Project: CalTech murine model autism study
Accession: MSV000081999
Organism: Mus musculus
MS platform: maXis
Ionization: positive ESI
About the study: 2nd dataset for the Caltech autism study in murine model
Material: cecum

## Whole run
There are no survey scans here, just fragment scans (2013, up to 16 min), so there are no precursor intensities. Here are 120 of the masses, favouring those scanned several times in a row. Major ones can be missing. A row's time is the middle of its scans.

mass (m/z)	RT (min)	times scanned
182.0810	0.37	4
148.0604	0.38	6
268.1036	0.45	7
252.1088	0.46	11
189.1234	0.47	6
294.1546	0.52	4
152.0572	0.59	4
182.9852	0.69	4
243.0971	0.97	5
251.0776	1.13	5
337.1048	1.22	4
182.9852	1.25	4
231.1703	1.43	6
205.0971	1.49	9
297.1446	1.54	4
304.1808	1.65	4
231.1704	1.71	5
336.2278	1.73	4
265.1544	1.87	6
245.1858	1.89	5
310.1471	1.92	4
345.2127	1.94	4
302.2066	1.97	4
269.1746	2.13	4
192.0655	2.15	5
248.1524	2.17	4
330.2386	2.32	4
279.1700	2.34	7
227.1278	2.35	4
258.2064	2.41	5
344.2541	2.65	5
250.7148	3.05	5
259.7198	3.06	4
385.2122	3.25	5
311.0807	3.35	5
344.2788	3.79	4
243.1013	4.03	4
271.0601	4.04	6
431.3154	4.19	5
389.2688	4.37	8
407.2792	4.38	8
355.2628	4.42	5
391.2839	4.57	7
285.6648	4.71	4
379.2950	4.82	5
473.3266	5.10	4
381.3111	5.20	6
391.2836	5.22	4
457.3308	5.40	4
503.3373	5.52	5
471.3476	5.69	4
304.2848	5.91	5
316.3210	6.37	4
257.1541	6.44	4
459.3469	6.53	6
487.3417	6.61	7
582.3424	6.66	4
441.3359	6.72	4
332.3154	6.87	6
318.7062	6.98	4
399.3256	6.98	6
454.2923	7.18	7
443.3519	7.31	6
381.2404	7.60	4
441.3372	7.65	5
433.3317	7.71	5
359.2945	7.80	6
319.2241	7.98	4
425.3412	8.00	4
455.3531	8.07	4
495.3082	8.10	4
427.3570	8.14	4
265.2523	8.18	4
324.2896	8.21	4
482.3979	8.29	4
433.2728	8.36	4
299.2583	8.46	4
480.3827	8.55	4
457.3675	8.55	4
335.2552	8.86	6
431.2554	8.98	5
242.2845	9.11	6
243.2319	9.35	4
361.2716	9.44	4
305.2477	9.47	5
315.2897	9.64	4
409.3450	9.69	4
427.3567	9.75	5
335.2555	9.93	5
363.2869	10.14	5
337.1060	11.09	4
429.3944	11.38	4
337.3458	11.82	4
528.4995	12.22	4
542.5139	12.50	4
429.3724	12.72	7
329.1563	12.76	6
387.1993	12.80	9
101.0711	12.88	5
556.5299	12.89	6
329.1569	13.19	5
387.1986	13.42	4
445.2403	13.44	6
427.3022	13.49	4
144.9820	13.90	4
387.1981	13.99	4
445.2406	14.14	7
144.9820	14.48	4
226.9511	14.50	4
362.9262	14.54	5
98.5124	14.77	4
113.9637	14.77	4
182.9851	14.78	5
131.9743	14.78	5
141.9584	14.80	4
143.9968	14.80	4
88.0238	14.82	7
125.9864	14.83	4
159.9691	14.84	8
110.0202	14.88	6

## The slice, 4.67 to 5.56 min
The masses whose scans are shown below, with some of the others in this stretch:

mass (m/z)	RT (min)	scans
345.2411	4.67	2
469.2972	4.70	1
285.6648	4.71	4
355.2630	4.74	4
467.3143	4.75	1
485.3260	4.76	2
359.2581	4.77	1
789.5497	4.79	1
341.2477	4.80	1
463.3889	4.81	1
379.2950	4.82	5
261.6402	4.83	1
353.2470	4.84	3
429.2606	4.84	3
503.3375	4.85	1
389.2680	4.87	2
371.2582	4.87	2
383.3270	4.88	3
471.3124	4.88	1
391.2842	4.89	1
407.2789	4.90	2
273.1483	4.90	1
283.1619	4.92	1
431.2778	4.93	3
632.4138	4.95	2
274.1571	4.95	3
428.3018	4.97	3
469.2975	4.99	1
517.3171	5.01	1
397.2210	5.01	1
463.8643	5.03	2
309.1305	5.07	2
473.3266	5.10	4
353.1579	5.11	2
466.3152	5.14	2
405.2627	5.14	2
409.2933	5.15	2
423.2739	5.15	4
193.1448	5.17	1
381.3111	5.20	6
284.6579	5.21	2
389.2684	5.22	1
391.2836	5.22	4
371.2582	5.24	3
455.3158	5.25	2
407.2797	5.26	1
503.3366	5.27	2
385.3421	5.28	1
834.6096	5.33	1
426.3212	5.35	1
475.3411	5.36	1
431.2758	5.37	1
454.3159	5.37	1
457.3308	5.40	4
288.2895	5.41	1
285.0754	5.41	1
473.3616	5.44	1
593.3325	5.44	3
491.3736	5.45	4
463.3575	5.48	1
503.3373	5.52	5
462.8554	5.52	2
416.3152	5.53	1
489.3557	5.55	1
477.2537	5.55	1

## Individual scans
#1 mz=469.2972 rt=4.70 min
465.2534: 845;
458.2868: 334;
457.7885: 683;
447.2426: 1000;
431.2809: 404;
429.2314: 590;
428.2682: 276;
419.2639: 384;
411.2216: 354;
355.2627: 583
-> No formula scored well. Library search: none.

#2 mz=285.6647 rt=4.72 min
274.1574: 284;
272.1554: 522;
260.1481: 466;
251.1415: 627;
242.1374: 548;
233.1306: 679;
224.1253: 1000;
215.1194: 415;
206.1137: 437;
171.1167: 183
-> No formula scored well. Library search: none.

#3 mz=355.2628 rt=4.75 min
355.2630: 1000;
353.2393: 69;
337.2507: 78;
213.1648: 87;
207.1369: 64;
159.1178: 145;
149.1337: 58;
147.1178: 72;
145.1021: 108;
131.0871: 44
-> Ion formula C24H35O2+; adduct and structure open. Estimated probability 0.98.
Annotated peaks:
- m/z 355.2630 precursor
- m/z 337.2507 C24H33O+ (loss of H2O)
- m/z 213.1648 C16H21+
- m/z 207.1369 C13H19O2+
- m/z 159.1178 C12H15+
- m/z 147.1178 C11H15+
- m/z 145.1021 C11H13+

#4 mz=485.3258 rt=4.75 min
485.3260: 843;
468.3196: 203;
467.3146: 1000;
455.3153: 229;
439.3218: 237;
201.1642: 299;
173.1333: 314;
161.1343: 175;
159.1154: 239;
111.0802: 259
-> C30H45O5+; most likely C30H44O5 as [M+H]+. No structure assigned. Estimated probability 0.79.
Annotated peaks:
- m/z 485.3260 precursor
- m/z 467.3146 C30H43O4+ (loss of H2O)
- m/z 455.3153 C29H43O4+ (loss of CH2O)
- m/z 439.3218 C29H43O3+ (loss of CH2O2)
- m/z 201.1642 C15H21+
- m/z 173.1333 C13H17+
- m/z 159.1154 C12H15+
- m/z 111.0802 C7H11O+

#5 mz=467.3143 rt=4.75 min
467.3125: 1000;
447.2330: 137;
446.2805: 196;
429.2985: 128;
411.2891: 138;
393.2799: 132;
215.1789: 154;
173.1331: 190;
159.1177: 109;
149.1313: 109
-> Best ion formula, uncertain: C30H43O4+. Estimated probability 0.84.
Annotated peaks:
- m/z 467.3125 precursor
- m/z 429.2985 C27H41O4+ (loss of C3H2)
- m/z 411.2891 C27H39O3+ (loss of C3H4O)
- m/z 393.2799 C27H37O2+ (loss of C3H6O2)
- m/z 215.1789 C16H23+
- m/z 173.1331 C13H17+
- m/z 159.1177 C12H15+
- m/z 149.1313 C11H17+

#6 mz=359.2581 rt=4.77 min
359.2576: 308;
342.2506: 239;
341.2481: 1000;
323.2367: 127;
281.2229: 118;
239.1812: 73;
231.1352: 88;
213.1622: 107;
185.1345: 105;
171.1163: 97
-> Ion formula C23H35O3+; adduct and structure open. A better scan would help confirm this. Estimated probability 0.97.
Annotated peaks:
- m/z 359.2576 precursor
- m/z 341.2481 C23H33O2+ (loss of H2O)
- m/z 323.2367 C23H31O+ (loss of 2 H2O)
- m/z 213.1622 C16H21+
- m/z 171.1163 C13H15+

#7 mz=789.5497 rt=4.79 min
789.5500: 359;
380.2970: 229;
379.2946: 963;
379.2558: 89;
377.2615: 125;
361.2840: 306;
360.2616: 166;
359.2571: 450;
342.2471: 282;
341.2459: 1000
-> Best ion formula, uncertain: C46H77O10+. Much of the strong signal is not assigned to this ion.

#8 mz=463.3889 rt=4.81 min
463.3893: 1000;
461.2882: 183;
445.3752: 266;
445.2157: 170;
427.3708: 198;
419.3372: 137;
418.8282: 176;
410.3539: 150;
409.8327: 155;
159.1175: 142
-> Ion formula C28H51N2O3+; adduct and structure open. A better scan would help confirm this.

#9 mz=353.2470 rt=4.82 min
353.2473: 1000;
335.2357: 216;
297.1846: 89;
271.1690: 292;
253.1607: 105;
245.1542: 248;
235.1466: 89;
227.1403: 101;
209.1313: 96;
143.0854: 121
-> Ion formula C24H33O2+; adduct and structure open. Estimated probability 1.00.
Annotated peaks:
- m/z 353.2473 precursor
- m/z 335.2357 C24H31O+ (loss of H2O)
- m/z 297.1846 C20H25O2+ (loss of C4H8)
- m/z 271.1690 C18H23O2+ (loss of C6H10)
- m/z 245.1542 C16H21O2+
- m/z 235.1466 C18H19+
- m/z 209.1313 C16H17+
- m/z 143.0854 C11H11+

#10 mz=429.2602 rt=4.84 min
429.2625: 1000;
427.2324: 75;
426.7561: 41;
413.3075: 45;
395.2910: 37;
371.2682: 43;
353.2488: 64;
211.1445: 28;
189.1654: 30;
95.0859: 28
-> Ion formula C24H38NaO5+; adduct and structure open. Another ion of the same compound would help confirm this.

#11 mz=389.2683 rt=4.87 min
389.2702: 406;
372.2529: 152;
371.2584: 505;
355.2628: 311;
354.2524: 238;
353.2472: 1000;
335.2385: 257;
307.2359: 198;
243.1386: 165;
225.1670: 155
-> Ion formula C24H37O4+; adduct and structure open. Estimated probability 1.00.
Annotated peaks:
- m/z 389.2702 precursor
- m/z 371.2584 C24H35O3+ (loss of H2O)
- m/z 353.2472 C24H33O2+ (loss of 2 H2O)
- m/z 335.2385 C24H31O+ (loss of 3 H2O)
- m/z 243.1386 C16H19O2+
Chance of each structure:
- 3,12-Diketocholanic acid, CC(CCC(=O)O)C1CCC2C3CCC4CC(=O)CCC4(C)C3CC(=O)C12C as [M+H]+ 0.24
- CC(CCC(=O)O)C1CCC2C3C(O)C(O)C4CC(O)CCC4(C)C3CC(O)C12C as [M+H-2H2O]+ 0.04
- not listed 0.72

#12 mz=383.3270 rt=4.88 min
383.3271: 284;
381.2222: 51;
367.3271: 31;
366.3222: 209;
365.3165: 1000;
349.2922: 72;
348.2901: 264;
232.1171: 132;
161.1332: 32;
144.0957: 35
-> C22H43N2O3+; most likely C22H42N2O3 as [M+H]+. No structure assigned. Estimated probability 0.92.
Annotated peaks:
- m/z 383.3271 precursor
- m/z 365.3165 C22H41N2O2+ (loss of H2O)
- m/z 348.2901 C22H38NO2+ (loss of H2O + NH3)

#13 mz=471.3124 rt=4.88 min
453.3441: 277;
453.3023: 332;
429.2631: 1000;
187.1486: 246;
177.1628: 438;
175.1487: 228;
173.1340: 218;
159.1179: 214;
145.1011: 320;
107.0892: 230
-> Neutral losses: H2O to 453.3023, C3H6 to 429.2631. By mass alone: 145.1011 C11H13+. No formula scored well. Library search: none.

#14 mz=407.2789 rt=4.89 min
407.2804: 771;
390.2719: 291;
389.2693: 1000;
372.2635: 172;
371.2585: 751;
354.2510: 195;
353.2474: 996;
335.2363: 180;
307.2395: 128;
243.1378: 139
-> C24H38O5, [M+H]+: 3-alpha-7-beta-12-keto or an isomer (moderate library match). OC1CCC2(C)C(C1)CC(O)C1C2CC(=O)C2(C)C(C(C)CCC(=O)O)CCC12 Alternative with the same formula: 7-Ketodeoxycholic acid (CC(CCC(=O)O)C1CCC2C3C(=O)CC4CC(O)CCC4(C)C3CC(O)C12C).
Annotated peaks:
- m/z 407.2804 precursor
- m/z 389.2693 C24H37O4+ (loss of H2O)
- m/z 371.2585 C24H35O3+ (loss of 2 H2O)
- m/z 353.2474 C24H33O2+ (loss of 3 H2O)
- m/z 335.2363 C24H31O+
- m/z 307.2395 C23H31+

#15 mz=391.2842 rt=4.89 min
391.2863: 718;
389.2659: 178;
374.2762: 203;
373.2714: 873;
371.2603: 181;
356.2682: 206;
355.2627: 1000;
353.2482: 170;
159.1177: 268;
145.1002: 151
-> Ion formula C24H39O4+; adduct and structure open. Estimated probability 1.00. Likely class: Steroids and steroid derivatives.
Annotated peaks:
- m/z 391.2863 precursor
- m/z 373.2714 C24H37O3+ (loss of H2O)
- m/z 355.2627 C24H35O2+ (loss of 2 H2O)
- m/z 159.1177 C12H15+
- m/z 145.1002 C11H13+

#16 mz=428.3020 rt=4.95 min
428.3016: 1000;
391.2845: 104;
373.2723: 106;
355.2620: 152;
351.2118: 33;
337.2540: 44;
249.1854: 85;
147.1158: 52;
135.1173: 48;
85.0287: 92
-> Lipid: CAR 16:2;O2 (C23H41NO6, [M+H]+).
Annotated peaks:
- m/z 428.3016 precursor
- m/z 249.1854 C16H25O2+
- m/z 147.1158 C11H15+
- m/z 135.1173 C10H15+
- m/z 85.0287 C4H5O2+

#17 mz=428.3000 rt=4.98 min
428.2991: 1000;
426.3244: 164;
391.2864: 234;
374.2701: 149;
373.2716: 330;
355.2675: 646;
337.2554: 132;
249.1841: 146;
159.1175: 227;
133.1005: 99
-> Best ion formula, uncertain: C23H42NO6+.

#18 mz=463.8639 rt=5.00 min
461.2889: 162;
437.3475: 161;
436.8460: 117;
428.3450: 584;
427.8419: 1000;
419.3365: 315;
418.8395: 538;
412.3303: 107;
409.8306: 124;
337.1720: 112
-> Neutral losses: 2 H2O to 427.8419, CH3NO to 418.8395, 3 H2O to 409.8306. No formula scored well. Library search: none.

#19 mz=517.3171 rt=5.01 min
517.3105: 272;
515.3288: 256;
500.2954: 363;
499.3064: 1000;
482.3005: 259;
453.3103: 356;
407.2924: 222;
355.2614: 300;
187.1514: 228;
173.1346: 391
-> Best ion formula, uncertain: C30H45O7+.

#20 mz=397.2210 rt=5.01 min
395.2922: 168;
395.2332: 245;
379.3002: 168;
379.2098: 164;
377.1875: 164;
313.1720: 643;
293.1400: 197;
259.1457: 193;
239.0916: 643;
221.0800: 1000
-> Best ion formula, uncertain: C21H33O7+.

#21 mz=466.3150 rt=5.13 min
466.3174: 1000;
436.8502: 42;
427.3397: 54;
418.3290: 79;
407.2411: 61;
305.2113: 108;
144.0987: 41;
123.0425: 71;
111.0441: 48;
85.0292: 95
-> Best ion formula, uncertain: C26H44NO6+.

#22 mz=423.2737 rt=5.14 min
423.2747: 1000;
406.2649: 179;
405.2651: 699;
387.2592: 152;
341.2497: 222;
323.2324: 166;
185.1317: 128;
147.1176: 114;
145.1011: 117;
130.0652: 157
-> C24H39O6+; most likely C24H38O6 as [M+H]+. No structure assigned. Estimated probability 0.85.
Annotated peaks:
- m/z 423.2747 precursor
- m/z 405.2651 C24H37O5+ (loss of H2O)
- m/z 185.1317 C14H17+
- m/z 147.1176 C11H15+
- m/z 145.1011 C11H13+

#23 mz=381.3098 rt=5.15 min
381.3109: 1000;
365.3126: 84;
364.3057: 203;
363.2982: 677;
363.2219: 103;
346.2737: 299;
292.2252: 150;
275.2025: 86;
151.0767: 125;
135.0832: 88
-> Best ion formula, uncertain: C22H41N2O3+. Estimated probability 0.58.
Annotated peaks:
- m/z 381.3109 precursor
- m/z 363.2982 C22H39N2O2+ (loss of H2O)
- m/z 346.2737 C22H36NO2+ (loss of H2O + NH3)
- m/z 292.2252 C18H30NO2+ (loss of C4H11NO)

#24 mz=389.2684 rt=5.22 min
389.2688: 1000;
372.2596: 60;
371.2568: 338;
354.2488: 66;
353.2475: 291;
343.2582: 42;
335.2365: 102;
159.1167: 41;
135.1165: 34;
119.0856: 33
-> Ion formula C24H37O4+; adduct and structure open. Estimated probability 1.00. Likely class: Steroids and steroid derivatives.
Annotated peaks:
- m/z 389.2688 precursor
- m/z 371.2568 C24H35O3+ (loss of H2O)
- m/z 353.2475 C24H33O2+ (loss of 2 H2O)
- m/z 335.2365 C24H31O+ (loss of 3 H2O)
- m/z 159.1167 C12H15+
- m/z 135.1165 C10H15+
- m/z 119.0856 C9H11+

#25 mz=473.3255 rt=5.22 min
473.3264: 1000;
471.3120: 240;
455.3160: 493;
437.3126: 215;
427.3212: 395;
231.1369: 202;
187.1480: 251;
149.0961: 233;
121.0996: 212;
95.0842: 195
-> C29H45O5+; most likely C29H44O5 as [M+H]+. No structure assigned. Estimated probability 0.80.
Annotated peaks:
- m/z 473.3264 precursor
- m/z 455.3160 C29H43O4+ (loss of H2O)
- m/z 427.3212 C28H43O3+ (loss of CH2O2)
- m/z 231.1369 C15H19O2+
- m/z 187.1480 C14H19+
- m/z 149.0961 C10H13O+
- m/z 95.0842 C7H11+

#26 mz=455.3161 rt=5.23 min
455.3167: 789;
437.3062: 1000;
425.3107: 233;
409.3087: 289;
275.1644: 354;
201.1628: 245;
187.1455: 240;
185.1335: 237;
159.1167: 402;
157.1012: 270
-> Ion formula C29H43O4+; adduct and structure open. Estimated probability 1.00.
Annotated peaks:
- m/z 455.3167 precursor
- m/z 437.3062 C29H41O3+ (loss of H2O)
- m/z 409.3087 C28H41O2+ (loss of CH2O2)
- m/z 275.1644 C17H23O3+
- m/z 201.1628 C15H21+
- m/z 185.1335 C14H17+
- m/z 159.1167 C12H15+
- m/z 157.1012 C12H13+

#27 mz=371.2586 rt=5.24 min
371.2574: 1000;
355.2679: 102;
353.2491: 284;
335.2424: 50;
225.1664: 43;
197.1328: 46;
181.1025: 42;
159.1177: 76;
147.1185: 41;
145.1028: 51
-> Ion formula C24H35O3+; adduct and structure open. May be an in-source fragment. Estimated probability 0.96.
Annotated peaks:
- m/z 371.2574 precursor
- m/z 353.2491 C24H33O2+ (loss of H2O)
- m/z 197.1328 C15H17+
- m/z 159.1177 C12H15+

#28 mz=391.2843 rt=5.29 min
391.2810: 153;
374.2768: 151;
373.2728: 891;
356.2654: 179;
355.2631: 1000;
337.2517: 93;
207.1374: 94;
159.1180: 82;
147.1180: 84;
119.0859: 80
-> Ion formula C24H39O4+; adduct and structure open. Estimated probability 1.00.
Annotated peaks:
- m/z 391.2810 precursor
- m/z 373.2728 C24H37O3+ (loss of H2O)
- m/z 355.2631 C24H35O2+ (loss of 2 H2O)
- m/z 337.2517 C24H33O+ (loss of 3 H2O)
- m/z 207.1374 C13H19O2+
- m/z 119.0859 C9H11+

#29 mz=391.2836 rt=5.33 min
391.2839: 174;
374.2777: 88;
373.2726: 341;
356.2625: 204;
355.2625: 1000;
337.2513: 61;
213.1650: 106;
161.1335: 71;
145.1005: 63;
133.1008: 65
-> Ion formula C24H39O4+; adduct and structure open. Estimated probability 1.00. Likely class: Steroids and steroid derivatives.
Annotated peaks:
- m/z 391.2839 precursor
- m/z 373.2726 C24H37O3+ (loss of H2O)
- m/z 355.2625 C24H35O2+ (loss of 2 H2O)
- m/z 337.2513 C24H33O+ (loss of 3 H2O)
- m/z 213.1650 C16H21+
- m/z 161.1335 C12H17+
- m/z 145.1005 C11H13+
- m/z 133.1008 C10H13+

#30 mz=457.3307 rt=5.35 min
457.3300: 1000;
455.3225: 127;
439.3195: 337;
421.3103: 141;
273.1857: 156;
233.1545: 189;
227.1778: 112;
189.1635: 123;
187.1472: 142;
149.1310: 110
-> Ion formula C29H45O4+; adduct and structure open. Estimated probability 1.00.
Annotated peaks:
- m/z 439.3195 C29H43O3+ (loss of H2O)
- m/z 421.3103 C29H41O2+ (loss of 2 H2O)
- m/z 273.1857 C18H25O2+
- m/z 233.1545 C15H21O2+
- m/z 227.1778 C17H23+
- m/z 189.1635 C14H21+
- m/z 187.1472 C14H19+
- m/z 149.1310 C11H17+

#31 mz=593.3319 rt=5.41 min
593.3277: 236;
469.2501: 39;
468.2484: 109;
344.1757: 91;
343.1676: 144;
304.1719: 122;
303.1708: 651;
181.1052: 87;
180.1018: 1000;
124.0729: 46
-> [M+H]+ of C33H44N4O6; a weak lead is Urobilinogen, CCC1=C(C)C(Cc2[nH]c(Cc3[nH]c(CC4NC(=O)C(C)=C4CC)c(C)c3CCC(=O)O)c(CCC(=O)O)c2C)NC1=O or something close to it. Estimated probability 0.51.
Annotated peaks:
- m/z 593.3277 precursor
- m/z 468.2484 C26H34N3O5+
- m/z 344.1757 C22H22N3O+
- m/z 343.1676 C24H23O2+
- m/z 303.1708 C17H23N2O3+
- m/z 180.1018 C10H14NO2+
Chance of each structure for C33H44N4O6 [M+H]+:
- Urobilinogen, CCC1=C(C)C(Cc2[nH]c(Cc3[nH]c(CC4NC(=O)C(C)=C4CC)c(C)c3CCC(=O)O)c(CCC(=O)O)c2C)NC1=O 0.37
- CCC1=C(C)C(Cc2[nH]c(Cc3[nH]c(CC4NC(=O)C(CC)=C4C)c(C)c3CCC(=O)O)c(CCC(=O)O)c2C)NC1=O 0.06
- not listed 0.57

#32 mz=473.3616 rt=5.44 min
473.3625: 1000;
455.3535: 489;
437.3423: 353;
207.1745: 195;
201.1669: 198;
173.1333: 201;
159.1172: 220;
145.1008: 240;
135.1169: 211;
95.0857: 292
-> Ion formula C30H49O4+; adduct and structure open. Estimated probability 1.00.
Annotated peaks:
- m/z 473.3625 precursor
- m/z 455.3535 C30H47O3+ (loss of H2O)
- m/z 437.3423 C30H45O2+ (loss of 2 H2O)
- m/z 207.1745 C14H23O+
- m/z 173.1333 C13H17+
- m/z 159.1172 C12H15+
- m/z 145.1008 C11H13+
- m/z 135.1169 C10H15+
- m/z 95.0857 C7H11+

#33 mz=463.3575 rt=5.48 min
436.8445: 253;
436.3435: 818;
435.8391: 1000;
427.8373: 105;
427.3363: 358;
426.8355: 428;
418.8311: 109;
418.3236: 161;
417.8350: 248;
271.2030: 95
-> Neutral losses: HCN to 436.3435, 2 H2O to 427.3363. No formula scored well. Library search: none.

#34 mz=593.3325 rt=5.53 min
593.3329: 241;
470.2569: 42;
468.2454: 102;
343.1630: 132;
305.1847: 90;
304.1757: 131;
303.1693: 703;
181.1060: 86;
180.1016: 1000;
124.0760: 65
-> C33H45N4O6+; most likely C33H44N4O6 as [M+H]+. No structure assigned. Estimated probability 0.94.
Annotated peaks:
- m/z 468.2454 C26H34N3O5+
- m/z 305.1847 C17H25N2O3+
- m/z 304.1757 C14H26NO6+
- m/z 303.1693 C17H23N2O3+
- m/z 180.1016 C10H14NO2+
- m/z 124.0760 C7H10NO+
Chance of each structure for C33H44N4O6 [M+H]+:
- Urobilinogen, CCC1=C(C)C(Cc2[nH]c(Cc3[nH]c(CC4NC(=O)C(C)=C4CC)c(C)c3CCC(=O)O)c(CCC(=O)O)c2C)NC1=O 0.53
- CCC1=C(C)C(Cc2[nH]c(Cc3[nH]c(CC4NC(=O)C(CC)=C4C)c(C)c3CCC(=O)O)c(CCC(=O)O)c2C)NC1=O 0.06
- not listed 0.41

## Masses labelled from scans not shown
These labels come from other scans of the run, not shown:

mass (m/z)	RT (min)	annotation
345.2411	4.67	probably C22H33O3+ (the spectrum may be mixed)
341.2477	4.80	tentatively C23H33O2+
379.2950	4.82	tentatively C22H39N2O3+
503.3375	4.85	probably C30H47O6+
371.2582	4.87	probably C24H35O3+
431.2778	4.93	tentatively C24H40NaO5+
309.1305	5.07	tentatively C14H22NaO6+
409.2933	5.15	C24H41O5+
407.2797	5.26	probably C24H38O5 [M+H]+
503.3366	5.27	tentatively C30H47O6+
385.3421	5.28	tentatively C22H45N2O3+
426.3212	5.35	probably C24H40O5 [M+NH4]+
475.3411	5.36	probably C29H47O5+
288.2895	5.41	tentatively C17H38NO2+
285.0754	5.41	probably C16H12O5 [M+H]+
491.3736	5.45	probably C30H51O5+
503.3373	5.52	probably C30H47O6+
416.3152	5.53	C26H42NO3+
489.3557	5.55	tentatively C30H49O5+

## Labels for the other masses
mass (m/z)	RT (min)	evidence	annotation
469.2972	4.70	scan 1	unknown
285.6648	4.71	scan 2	unknown
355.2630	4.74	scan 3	C24H35O2+
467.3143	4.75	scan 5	tentatively C30H43O4+
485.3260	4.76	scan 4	probably C30H44O5 [M+H]+
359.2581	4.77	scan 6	probably C23H35O3+
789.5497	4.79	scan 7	tentatively C46H77O10+ (the spectrum may be mixed)
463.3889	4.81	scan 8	probably C28H51N2O3+
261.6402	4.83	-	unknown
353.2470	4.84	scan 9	C24H33O2+
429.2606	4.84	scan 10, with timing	probably [M+Na]+ of the molecule that gives 407.2789 (tentatively 3-alpha-7-beta-12-keto or an isomer)
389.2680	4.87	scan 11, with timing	probably [M+H-H2O]+ of the molecule that gives 407.2789 (tentatively 3-alpha-7-beta-12-keto or an isomer)
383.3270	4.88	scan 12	probably C22H42N2O3 [M+H]+
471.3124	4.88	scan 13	unknown
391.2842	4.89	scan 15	C24H39O4+
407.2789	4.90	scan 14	tentatively 3-alpha-7-beta-12-keto or an isomer, C24H38O5 [M+H]+
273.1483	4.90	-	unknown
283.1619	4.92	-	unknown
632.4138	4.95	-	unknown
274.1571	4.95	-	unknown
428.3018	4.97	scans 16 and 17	CAR 16:2;O2, C23H41NO6 [M+H]+
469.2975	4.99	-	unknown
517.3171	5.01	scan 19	tentatively C30H45O7+
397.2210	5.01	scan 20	tentatively C21H33O7+
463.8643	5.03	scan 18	unknown
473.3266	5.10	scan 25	probably C29H44O5 [M+H]+
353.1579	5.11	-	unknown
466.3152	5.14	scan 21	tentatively C26H44NO6+
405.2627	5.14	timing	probably [M+H-H2O]+ of the molecule that gives 423.2739 (C24H38O6)
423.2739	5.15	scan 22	probably C24H38O6 [M+H]+
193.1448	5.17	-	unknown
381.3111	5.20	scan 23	tentatively C22H41N2O3+
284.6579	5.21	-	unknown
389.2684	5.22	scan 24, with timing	probably [M+H-H2O]+ of the molecule that gives 407.2797 (C24H38O5)
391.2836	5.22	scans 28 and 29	C24H39O4+
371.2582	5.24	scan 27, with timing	probably [M+H-2H2O]+ of the molecule that gives 407.2797 (C24H38O5)
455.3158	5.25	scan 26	C29H43O4+
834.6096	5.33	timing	probably [2M+NH4]+ of the molecule that gives 426.3212 (C24H40O5)
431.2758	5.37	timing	probably [M+Na]+ of the molecule that gives 426.3212 (C24H40O5)
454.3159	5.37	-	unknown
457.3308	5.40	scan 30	C29H45O4+
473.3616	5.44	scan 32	C30H49O4+
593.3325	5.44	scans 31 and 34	tentatively Urobilinogen or an isomer, C33H44N4O6 [M+H]+
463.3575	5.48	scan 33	unknown
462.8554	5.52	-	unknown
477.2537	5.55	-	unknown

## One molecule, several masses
- At 4.90 min, 3 masses probably come from one molecule, tentatively 3-alpha-7-beta-12-keto or an isomer (C24H38O5): 407.2789 [M+H]+, 429.2606 [M+Na]+ and 389.2680 [M+H-H2O]+.
- At 5.15 min, 2 masses probably come from one molecule, C24H38O6: 423.2739 [M+H]+ and 405.2627 [M+H-H2O]+.
- At 5.26 min, 3 masses probably come from one molecule, C24H38O5: 407.2797 [M+H]+, 389.2684 [M+H-H2O]+ and 371.2582 [M+H-2H2O]+.
- At 5.35 min, 3 masses probably come from one molecule, C24H40O5: 426.3212 [M+NH4]+, 431.2758 [M+Na]+ and 834.6096 [2M+NH4]+.